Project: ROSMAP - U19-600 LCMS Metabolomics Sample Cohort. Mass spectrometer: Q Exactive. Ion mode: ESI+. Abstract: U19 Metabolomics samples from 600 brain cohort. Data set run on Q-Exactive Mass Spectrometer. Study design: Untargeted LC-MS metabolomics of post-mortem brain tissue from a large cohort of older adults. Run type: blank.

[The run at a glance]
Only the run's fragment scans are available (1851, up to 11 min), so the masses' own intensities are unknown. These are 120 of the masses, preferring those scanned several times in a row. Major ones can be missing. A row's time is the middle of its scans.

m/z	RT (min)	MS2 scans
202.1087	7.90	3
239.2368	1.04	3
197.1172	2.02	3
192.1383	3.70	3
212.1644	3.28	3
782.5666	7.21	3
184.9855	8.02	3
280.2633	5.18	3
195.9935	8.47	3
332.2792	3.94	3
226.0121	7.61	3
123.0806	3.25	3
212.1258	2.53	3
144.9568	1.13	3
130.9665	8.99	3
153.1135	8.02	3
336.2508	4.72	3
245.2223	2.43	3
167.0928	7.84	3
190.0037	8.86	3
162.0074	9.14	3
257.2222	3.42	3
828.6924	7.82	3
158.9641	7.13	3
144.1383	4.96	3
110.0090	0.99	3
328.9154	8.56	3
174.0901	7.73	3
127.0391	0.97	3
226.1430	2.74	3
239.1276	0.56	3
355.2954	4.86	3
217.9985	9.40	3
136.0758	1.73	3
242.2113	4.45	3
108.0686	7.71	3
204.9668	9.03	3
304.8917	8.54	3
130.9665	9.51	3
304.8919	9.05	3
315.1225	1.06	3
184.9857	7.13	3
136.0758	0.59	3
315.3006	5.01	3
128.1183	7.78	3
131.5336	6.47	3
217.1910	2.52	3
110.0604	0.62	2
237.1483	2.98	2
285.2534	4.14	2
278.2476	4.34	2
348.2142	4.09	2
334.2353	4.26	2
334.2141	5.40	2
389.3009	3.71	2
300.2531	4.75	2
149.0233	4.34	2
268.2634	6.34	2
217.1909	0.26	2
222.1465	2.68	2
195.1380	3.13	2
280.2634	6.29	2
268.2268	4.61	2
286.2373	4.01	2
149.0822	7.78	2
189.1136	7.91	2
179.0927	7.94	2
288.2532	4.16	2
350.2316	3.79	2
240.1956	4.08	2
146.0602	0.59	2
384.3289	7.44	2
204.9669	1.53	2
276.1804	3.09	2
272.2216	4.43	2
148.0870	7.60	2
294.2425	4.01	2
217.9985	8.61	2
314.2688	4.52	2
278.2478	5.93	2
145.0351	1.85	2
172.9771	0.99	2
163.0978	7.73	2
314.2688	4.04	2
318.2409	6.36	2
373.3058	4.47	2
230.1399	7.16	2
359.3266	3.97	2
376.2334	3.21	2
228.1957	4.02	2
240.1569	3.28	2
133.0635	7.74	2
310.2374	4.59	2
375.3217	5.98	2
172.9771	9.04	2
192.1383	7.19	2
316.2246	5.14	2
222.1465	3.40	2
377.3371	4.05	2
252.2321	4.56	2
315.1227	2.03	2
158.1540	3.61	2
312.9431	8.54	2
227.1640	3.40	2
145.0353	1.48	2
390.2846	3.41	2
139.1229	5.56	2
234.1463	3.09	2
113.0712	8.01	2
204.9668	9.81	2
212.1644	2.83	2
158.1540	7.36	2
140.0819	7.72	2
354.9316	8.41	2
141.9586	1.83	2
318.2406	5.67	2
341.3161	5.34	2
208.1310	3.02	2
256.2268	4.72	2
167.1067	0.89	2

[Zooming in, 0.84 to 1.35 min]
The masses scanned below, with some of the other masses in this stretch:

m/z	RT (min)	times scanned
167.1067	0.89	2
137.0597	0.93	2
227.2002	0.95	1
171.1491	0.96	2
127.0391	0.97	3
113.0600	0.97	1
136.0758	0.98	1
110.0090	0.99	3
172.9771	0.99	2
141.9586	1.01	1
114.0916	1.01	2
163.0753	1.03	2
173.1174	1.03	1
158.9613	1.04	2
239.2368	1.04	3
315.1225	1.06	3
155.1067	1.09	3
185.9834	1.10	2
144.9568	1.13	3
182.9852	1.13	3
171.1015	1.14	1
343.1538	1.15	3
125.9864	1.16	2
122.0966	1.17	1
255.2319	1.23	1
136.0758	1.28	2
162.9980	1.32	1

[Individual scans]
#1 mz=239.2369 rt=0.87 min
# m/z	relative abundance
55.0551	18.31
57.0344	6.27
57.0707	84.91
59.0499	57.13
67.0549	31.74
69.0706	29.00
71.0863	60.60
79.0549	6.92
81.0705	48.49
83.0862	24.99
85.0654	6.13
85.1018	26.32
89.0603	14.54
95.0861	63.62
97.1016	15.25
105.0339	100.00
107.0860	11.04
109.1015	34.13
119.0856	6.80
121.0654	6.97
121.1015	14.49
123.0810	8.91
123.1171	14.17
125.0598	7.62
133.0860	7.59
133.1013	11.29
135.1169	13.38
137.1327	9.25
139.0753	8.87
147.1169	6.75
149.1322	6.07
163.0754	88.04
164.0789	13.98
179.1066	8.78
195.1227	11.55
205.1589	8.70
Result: The ion is C16H31O+. Confidence 1.00.
Peak formulas, by exact mass:
- 55.0551 = C4H7+
- 57.0344 = C3H5O+
- 57.0707 = C4H9+
- 59.0499 = C3H7O+
- 67.0549 = C5H7+
- 69.0706 = C5H9+
- 71.0863 = C5H11+
- 79.0549 = C6H7+
- 81.0705 = C6H9+
- 83.0862 = C6H11+
- 85.0654 = C5H9O+
- 85.1018 = C6H13+
- 95.0861 = C7H11+
- 97.1016 = C7H13+
- 107.0860 = C8H11+
- 109.1015 = C8H13+
- 123.1171 = C9H15+
- 137.1327 = C10H17+

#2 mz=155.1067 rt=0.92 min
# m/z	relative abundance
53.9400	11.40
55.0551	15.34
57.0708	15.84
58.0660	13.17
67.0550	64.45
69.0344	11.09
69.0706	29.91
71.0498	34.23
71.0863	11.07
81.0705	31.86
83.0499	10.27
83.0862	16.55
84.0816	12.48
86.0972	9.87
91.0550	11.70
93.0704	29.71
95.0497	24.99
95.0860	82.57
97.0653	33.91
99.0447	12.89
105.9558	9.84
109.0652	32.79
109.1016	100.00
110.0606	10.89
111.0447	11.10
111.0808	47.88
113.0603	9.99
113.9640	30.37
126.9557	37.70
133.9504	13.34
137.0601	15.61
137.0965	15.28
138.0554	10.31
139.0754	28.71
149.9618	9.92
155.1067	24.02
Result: Losses from the precursor: H2O to 137.0965, CH2O2 to 109.1016, C2H6O to 109.0652, C2H4O2 to 95.0860. By mass alone: 137.0965 C9H13O+, 113.0603 C6H9O2+, 111.0808 C7H11O+, 111.0447 C6H7O2+, 110.0606 C6H8NO+, 109.1016 C8H13+, 109.0652 C7H9O+, 99.0447 C5H7O2+, 97.0653 C6H9O+, 95.0860 C7H11+, 95.0497 C6H7O+, 93.0704 C7H9+, 86.0972 C5H12N+, 83.0862 C6H11+, 83.0499 C5H7O+, 81.0705 C6H9+, 71.0498 C4H7O+. No formula scored well. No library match.

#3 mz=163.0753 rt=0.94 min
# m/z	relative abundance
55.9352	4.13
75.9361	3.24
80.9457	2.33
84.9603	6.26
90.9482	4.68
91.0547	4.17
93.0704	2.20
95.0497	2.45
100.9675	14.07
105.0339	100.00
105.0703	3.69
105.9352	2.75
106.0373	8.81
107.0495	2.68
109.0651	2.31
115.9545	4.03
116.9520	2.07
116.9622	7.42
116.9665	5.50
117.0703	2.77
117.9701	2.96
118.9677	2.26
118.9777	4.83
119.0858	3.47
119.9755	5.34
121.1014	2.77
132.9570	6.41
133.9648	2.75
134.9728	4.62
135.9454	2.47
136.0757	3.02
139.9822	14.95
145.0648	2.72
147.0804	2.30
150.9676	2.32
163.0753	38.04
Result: The ion is C10H11O2+. May be an in-source fragment. Confidence 1.00.
Peak formulas, by exact mass:
- 91.0547 = C7H7+ (C3H4O2 lost)
- 105.0339 = C7H5O+ (C3H6O lost)
- 163.0753 = precursor

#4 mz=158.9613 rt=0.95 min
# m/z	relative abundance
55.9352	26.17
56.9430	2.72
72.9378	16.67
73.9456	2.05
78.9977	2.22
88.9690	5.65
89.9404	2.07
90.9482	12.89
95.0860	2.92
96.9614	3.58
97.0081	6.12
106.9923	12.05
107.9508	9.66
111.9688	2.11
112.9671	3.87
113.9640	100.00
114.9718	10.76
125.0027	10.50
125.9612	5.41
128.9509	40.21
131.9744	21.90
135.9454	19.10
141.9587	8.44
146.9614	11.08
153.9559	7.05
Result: Reads as salt cluster ion. Confidence 0.80.

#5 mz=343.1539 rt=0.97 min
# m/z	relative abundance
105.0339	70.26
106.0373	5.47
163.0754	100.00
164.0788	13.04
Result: The ion is C20H23O5+. Confidence 1.00.
Peak formulas, by exact mass:
- 105.0339 = C7H5O+
- 163.0754 = C10H11O2+

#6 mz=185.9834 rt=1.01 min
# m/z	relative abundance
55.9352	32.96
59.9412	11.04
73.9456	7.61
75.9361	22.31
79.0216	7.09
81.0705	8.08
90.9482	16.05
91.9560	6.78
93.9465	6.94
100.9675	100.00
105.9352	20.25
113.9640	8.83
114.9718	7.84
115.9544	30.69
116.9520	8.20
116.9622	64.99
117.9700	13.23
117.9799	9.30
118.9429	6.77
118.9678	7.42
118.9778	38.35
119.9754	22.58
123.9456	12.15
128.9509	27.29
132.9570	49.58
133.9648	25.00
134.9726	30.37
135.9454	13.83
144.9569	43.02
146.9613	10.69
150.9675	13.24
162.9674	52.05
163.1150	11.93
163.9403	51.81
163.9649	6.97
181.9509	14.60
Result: Reads as inorganic or metal-containing ion. Confidence 0.80.

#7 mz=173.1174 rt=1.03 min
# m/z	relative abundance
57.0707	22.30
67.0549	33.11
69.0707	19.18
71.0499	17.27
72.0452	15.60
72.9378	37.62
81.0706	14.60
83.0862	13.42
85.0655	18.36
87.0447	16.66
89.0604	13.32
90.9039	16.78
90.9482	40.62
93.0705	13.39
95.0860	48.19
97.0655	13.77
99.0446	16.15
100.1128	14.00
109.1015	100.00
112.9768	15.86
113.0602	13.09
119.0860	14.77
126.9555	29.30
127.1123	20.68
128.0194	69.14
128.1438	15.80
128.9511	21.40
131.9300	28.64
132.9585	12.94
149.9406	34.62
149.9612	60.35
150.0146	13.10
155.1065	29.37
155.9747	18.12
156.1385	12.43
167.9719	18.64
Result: The ion is C9H17O3+.

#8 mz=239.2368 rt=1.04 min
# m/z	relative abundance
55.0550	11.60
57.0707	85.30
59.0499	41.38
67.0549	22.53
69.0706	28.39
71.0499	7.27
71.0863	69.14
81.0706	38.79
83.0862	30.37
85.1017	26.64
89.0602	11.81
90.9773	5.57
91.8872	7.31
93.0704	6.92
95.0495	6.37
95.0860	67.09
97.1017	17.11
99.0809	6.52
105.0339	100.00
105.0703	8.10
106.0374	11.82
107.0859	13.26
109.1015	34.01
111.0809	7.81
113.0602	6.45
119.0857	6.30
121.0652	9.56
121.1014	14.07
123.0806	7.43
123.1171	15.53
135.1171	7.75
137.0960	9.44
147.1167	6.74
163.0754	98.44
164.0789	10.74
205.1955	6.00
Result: The ion is C16H31O+. Confidence 0.97.
Peak formulas, by exact mass:
- 55.0550 = C4H7+
- 57.0707 = C4H9+
- 59.0499 = C3H7O+
- 67.0549 = C5H7+
- 69.0706 = C5H9+
- 71.0499 = C4H7O+
- 71.0863 = C5H11+
- 81.0706 = C6H9+
- 83.0862 = C6H11+
- 85.1017 = C6H13+
- 93.0704 = C7H9+
- 95.0860 = C7H11+
- 97.1017 = C7H13+
- 99.0809 = C6H11O+
- 107.0859 = C8H11+
- 109.1015 = C8H13+
- 111.0809 = C7H11O+
- 123.1171 = C9H15+
- 205.1955 = C15H25+

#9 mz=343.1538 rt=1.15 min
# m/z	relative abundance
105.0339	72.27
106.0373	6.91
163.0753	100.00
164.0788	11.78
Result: Tentatively Di(propylene glycol) dibenzoate, CC(COCC(C)OC(=O)c1ccccc1)OC(=O)c1ccccc1 (C20H22O5, [M+H]+). Confidence 0.61.
Possible structures for C20H22O5 [M+H]+ (probability):
- Di(propylene glycol) dibenzoate, CC(COCC(C)OC(=O)c1ccccc1)OC(=O)c1ccccc1 (0.61)
- 2-(2-benzoyloxypropoxy)propyl benzoate, CC(COC(=O)c1ccccc1)OCC(C)OC(=O)c1ccccc1 (0.11)
- 3-(3-benzoyloxypropoxy)propyl benzoate, O=C(OCCCOCCCOC(=O)c1ccccc1)c1ccccc1 (0.10)
- 2-(1-benzoyloxypropan-2-yloxy)propyl benzoate, CC(COC(=O)c1ccccc1)OC(C)COC(=O)c1ccccc1 (0.09)
- none of these (0.09)
Peak formulas, by exact mass:
- 105.0339 = C7H5O+
- 163.0753 = C10H11O2+

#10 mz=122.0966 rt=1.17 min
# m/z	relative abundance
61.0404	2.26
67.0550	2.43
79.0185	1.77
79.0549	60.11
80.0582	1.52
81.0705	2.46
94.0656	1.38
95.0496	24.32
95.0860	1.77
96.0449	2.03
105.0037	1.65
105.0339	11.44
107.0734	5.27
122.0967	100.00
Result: The ion is C8H12N+. Confidence 0.93.
Peak formulas, by exact mass:
- 67.0550 = C5H7+ (C3H5N lost)
- 79.0549 = C6H7+ (C2H5N lost)
- 81.0705 = C6H9+ (C2H3N lost)
- 122.0967 = precursor

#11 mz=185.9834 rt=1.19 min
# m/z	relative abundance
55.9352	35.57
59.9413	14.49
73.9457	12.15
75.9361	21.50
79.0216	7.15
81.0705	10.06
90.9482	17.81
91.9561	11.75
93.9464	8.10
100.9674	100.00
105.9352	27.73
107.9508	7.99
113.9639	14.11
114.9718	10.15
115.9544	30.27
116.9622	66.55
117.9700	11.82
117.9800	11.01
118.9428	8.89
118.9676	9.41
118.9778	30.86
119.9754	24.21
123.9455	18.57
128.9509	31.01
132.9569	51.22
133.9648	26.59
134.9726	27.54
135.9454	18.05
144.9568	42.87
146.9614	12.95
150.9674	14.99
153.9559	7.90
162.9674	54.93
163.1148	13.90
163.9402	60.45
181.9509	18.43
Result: Reads as inorganic or metal-containing ion. Confidence 0.80.

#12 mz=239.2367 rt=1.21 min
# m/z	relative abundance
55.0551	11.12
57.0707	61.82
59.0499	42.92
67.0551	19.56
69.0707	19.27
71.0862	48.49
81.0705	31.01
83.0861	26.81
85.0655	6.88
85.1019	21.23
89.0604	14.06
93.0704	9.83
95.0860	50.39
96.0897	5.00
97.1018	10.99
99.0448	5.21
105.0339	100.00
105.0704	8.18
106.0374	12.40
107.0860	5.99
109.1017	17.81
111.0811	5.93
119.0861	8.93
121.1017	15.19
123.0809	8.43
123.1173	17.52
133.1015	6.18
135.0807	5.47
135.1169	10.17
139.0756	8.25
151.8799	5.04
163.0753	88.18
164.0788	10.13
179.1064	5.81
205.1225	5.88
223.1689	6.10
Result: The ion is C16H31O+. Confidence 1.00.
Peak formulas, by exact mass:
- 55.0551 = C4H7+
- 57.0707 = C4H9+
- 59.0499 = C3H7O+
- 67.0551 = C5H7+
- 69.0707 = C5H9+
- 71.0862 = C5H11+
- 81.0705 = C6H9+
- 83.0861 = C6H11+
- 85.0655 = C5H9O+
- 85.1019 = C6H13+
- 93.0704 = C7H9+
- 95.0860 = C7H11+
- 97.1018 = C7H13+
- 107.0860 = C8H11+
- 109.1017 = C8H13+
- 111.0811 = C7H11O+
- 123.1173 = C9H15+

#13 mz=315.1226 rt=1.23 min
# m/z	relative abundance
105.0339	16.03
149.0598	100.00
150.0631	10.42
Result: Likely Diethylene glycol dibenzoate, O=C(OCCOCCOC(=O)c1ccccc1)c1ccccc1 (C18H18O5, [M+H]+). Confidence 0.84.
Possible structures for C18H18O5 [M+H]+ (probability):
- Diethylene glycol dibenzoate, O=C(OCCOCCOC(=O)c1ccccc1)c1ccccc1 (0.84)
- none of these (0.16)
Peak formulas, by exact mass:
- 105.0339 = C7H5O+ benzoyl
- 149.0598 = C9H9O2+ (piece *CCOC(=O)c1ccccc1)

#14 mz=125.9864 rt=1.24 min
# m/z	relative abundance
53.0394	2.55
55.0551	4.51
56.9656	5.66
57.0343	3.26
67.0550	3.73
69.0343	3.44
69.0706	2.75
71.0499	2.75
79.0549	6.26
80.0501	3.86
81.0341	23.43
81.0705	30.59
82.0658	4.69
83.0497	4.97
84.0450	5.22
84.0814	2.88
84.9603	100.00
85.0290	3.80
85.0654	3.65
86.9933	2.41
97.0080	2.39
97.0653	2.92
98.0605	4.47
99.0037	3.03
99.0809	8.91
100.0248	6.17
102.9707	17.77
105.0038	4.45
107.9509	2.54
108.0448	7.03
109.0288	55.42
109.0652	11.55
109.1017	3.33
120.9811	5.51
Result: Reads as inorganic or metal-containing ion. A better scan would help confirm this. Confidence 0.75.

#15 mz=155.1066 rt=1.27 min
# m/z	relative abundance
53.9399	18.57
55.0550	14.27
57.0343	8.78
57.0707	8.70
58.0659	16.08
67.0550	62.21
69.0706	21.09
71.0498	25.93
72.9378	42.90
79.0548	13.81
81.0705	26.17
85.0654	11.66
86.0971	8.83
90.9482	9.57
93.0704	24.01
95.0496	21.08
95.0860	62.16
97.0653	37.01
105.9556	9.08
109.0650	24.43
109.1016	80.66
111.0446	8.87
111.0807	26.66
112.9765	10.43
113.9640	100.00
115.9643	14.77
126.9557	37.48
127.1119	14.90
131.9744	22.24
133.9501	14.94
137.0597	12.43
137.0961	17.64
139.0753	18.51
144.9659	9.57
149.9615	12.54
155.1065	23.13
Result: C9H15O2+; most likely C9H14O2 as [M+H]+. No structure assigned. Confidence 0.94.
Peak formulas, by exact mass:
- 55.0550 = C4H7+
- 57.0343 = C3H5O+ (C6H10O lost)
- 57.0707 = C4H9+ (C5H6O2 lost)
- 67.0550 = C5H7+ (C4H8O2 lost)
- 69.0706 = C5H9+ (C4H6O2 lost)
- 71.0498 = C4H7O+ (C5H8O lost)
- 79.0548 = C6H7+ (C3H8O2 lost)
- 81.0705 = C6H9+ (C3H6O2 lost)
- 85.0654 = C5H9O+ (C4H6O lost)
- 93.0704 = C7H9+ (C2H6O2 lost)
- 95.0496 = C6H7O+ (C3H8O lost)
- 95.0860 = C7H11+ (C2H4O2 lost)
- 97.0653 = C6H9O+ (C3H6O lost)
- 109.0650 = C7H9O+ (C2H6O lost)
- 109.1016 = C8H13+ (CH2O2 lost)
- 111.0446 = C6H7O2+ (C3H8 lost)
- 111.0807 = C7H11O+ (C2H4O lost)
- 127.1119 = C8H15O+ (CO lost)
- 137.0961 = C9H13O+ (H2O lost)
- 139.0753 = C8H11O2+ (CH4 lost)
- 155.1065 = precursor

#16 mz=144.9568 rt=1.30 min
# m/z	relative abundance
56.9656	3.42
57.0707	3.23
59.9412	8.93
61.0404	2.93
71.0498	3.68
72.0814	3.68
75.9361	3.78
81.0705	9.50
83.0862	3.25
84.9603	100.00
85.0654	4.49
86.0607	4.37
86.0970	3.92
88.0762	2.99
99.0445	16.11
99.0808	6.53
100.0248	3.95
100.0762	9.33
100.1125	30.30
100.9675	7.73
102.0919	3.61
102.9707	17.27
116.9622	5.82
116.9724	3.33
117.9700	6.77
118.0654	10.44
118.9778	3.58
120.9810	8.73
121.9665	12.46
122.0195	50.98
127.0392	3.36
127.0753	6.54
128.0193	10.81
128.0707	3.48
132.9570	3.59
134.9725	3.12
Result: Reads as inorganic or metal-containing ion. A better scan would help confirm this. Confidence 0.78.

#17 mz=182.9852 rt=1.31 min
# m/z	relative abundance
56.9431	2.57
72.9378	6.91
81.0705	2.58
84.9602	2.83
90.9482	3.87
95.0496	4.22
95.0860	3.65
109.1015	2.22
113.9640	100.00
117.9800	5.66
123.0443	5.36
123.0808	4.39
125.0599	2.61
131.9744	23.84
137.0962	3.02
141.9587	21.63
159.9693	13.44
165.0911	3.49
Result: Reads as inorganic or metal-containing ion. Confidence 0.80.

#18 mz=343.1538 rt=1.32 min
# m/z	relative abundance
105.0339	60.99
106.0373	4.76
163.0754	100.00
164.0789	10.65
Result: The ion is C20H23O5+. Confidence 1.00.
Peak formulas, by exact mass:
- 105.0339 = C7H5O+
- 163.0754 = C10H11O2+

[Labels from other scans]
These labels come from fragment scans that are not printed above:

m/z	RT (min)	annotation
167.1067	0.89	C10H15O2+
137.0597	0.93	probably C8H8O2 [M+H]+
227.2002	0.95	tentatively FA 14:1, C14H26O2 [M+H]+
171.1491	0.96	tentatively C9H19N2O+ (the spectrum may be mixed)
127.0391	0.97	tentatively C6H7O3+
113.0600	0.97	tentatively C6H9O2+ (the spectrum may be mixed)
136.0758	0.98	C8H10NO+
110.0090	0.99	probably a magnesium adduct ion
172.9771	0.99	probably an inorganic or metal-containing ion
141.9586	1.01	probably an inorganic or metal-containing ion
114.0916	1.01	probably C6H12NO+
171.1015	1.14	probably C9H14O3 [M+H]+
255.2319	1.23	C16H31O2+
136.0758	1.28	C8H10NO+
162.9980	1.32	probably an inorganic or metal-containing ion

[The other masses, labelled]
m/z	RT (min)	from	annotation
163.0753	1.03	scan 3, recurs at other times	C10H11O2+ (perhaps background, or a peak's tail)
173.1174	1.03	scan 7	probably C9H17O3+
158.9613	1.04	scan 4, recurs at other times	probably a salt cluster ion (perhaps background, or a peak's tail)
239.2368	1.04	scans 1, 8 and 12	C16H31O+
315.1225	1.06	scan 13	likely Diethylene glycol dibenzoate, C18H18O5 [M+H]+, usually a lab contaminant
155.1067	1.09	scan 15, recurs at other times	probably C9H14O2 [M+H]+ (perhaps background, or a peak's tail)
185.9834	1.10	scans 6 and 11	probably an inorganic or metal-containing ion
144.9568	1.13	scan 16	probably an inorganic or metal-containing ion
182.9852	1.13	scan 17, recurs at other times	probably an inorganic or metal-containing ion (perhaps background, or a peak's tail)
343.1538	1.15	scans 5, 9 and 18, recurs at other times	tentatively Di(propylene glycol) dibenzoate, C20H22O5 [M+H]+, usually a lab contaminant (perhaps background, or a peak's tail)
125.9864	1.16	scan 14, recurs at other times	probably an inorganic or metal-containing ion (perhaps background, or a peak's tail)
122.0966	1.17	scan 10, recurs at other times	C8H12N+ (perhaps background, or a peak's tail)